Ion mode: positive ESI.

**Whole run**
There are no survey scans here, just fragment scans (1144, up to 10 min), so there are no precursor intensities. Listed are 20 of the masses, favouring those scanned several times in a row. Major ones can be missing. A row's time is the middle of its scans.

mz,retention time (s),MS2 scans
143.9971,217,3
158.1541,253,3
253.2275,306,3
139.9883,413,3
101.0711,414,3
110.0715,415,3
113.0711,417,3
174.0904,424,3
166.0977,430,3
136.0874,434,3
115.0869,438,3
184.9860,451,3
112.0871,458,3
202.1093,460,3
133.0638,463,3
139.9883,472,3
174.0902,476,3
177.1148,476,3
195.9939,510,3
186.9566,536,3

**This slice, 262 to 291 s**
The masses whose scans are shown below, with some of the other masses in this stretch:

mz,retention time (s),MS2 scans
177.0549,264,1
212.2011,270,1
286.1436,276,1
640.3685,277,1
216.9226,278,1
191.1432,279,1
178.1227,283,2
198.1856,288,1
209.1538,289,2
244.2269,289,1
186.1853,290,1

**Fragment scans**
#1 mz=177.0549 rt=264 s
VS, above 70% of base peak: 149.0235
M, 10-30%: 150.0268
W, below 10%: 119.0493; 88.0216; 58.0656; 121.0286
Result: Composition C10H9O3+; not identified further. Possibly formed in the source. Confidence 0.96.
Peak assignments: 119.0493 C8H7O+; 149.0235 C8H5O3+

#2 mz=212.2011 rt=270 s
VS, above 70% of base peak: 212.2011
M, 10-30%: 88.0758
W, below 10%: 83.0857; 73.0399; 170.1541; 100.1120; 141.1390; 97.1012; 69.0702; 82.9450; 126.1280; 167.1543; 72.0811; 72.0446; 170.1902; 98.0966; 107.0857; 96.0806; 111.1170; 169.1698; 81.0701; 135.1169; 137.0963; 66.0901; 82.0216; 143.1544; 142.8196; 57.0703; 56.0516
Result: Likely formula C13H25NO ([M+H]+, ion C13H26NO+). Confidence 0.93.
Peak assignments: 57.0703 C4H9+; 69.0702 C5H9+; 72.0446 C3H6NO+; 72.0811 C4H10N+; 81.0701 C6H9+; 83.0857 C6H11+; 88.0758 C4H10NO+; 96.0806 C6H10N+; 97.1012 C7H13+; 98.0966 C6H12N+; 100.1120 C6H14N+; 107.0857 C8H11+; 111.1170 C8H15+; 126.1280 C8H16N+; 135.1169 C10H15+; 170.1541 C10H20NO+; 170.1902 C11H24N+; 212.2011 precursor

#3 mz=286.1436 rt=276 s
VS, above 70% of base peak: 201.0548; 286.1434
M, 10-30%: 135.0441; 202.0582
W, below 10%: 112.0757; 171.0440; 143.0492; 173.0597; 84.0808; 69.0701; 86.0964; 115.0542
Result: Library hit: Piperine; C17H19NO3; [M+H]+; O=C(C=CC=Cc1ccc2c(c1)OCO2)N1CCCCC1.
Peak assignments: 69.0701 C5H9+; 84.0808 C5H10N+ tetrahydropyridinium (piperidine type); 86.0964 C5H12N+ (piece *N1CCCCC1); 112.0757 C6H10NO+ (piece *C(=O)N1CCCCC1); 115.0542 C9H7+; 135.0441 C8H7O2+; 143.0492 C10H7O+; 171.0440 C11H7O2+; 173.0597 C11H9O2+ (piece *C=CC=Cc1ccc2c(c1)OCO2); 201.0548 C12H9O3+ (piece *C(=O)C=CC=Cc1ccc2c(c1)OCO2); 286.1434 precursor

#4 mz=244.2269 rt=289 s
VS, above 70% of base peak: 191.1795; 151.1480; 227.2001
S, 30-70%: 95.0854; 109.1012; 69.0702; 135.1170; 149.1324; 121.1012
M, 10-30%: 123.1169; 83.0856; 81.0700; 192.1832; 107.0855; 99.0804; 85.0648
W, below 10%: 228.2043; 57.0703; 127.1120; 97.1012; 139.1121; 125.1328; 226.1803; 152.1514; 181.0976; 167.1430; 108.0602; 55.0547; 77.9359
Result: Composition C14H30NO2+; not identified further. Confidence 1.00.
Peak assignments: 55.0547 C4H7+; 57.0703 C4H9+; 69.0702 C5H9+; 81.0700 C6H9+; 83.0856 C6H11+; 85.0648 C5H9O+; 95.0854 C7H11+; 97.1012 C7H13+; 99.0804 C6H11O+; 107.0855 C8H11+; 109.1012 C8H13+; 121.1012 C9H13+; 123.1169 C9H15+; 125.1328 C9H17+; 127.1120 C8H15O+; 149.1324 C11H17+; 151.1480 C11H19+; 167.1430 C11H19O+; 191.1795 C14H23+; 227.2001 C14H27O2+

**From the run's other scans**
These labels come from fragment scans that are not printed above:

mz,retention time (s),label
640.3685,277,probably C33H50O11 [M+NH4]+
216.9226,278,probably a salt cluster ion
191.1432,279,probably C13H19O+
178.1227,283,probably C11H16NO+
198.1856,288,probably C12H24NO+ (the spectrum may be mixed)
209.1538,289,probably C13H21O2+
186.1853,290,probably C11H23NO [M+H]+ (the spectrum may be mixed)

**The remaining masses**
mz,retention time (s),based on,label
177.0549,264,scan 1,C10H9O3+
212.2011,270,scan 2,probably C13H25NO [M+H]+
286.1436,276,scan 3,"putatively Piperine, C17H19NO3 [M+H]+"
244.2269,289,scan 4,C14H30NO2+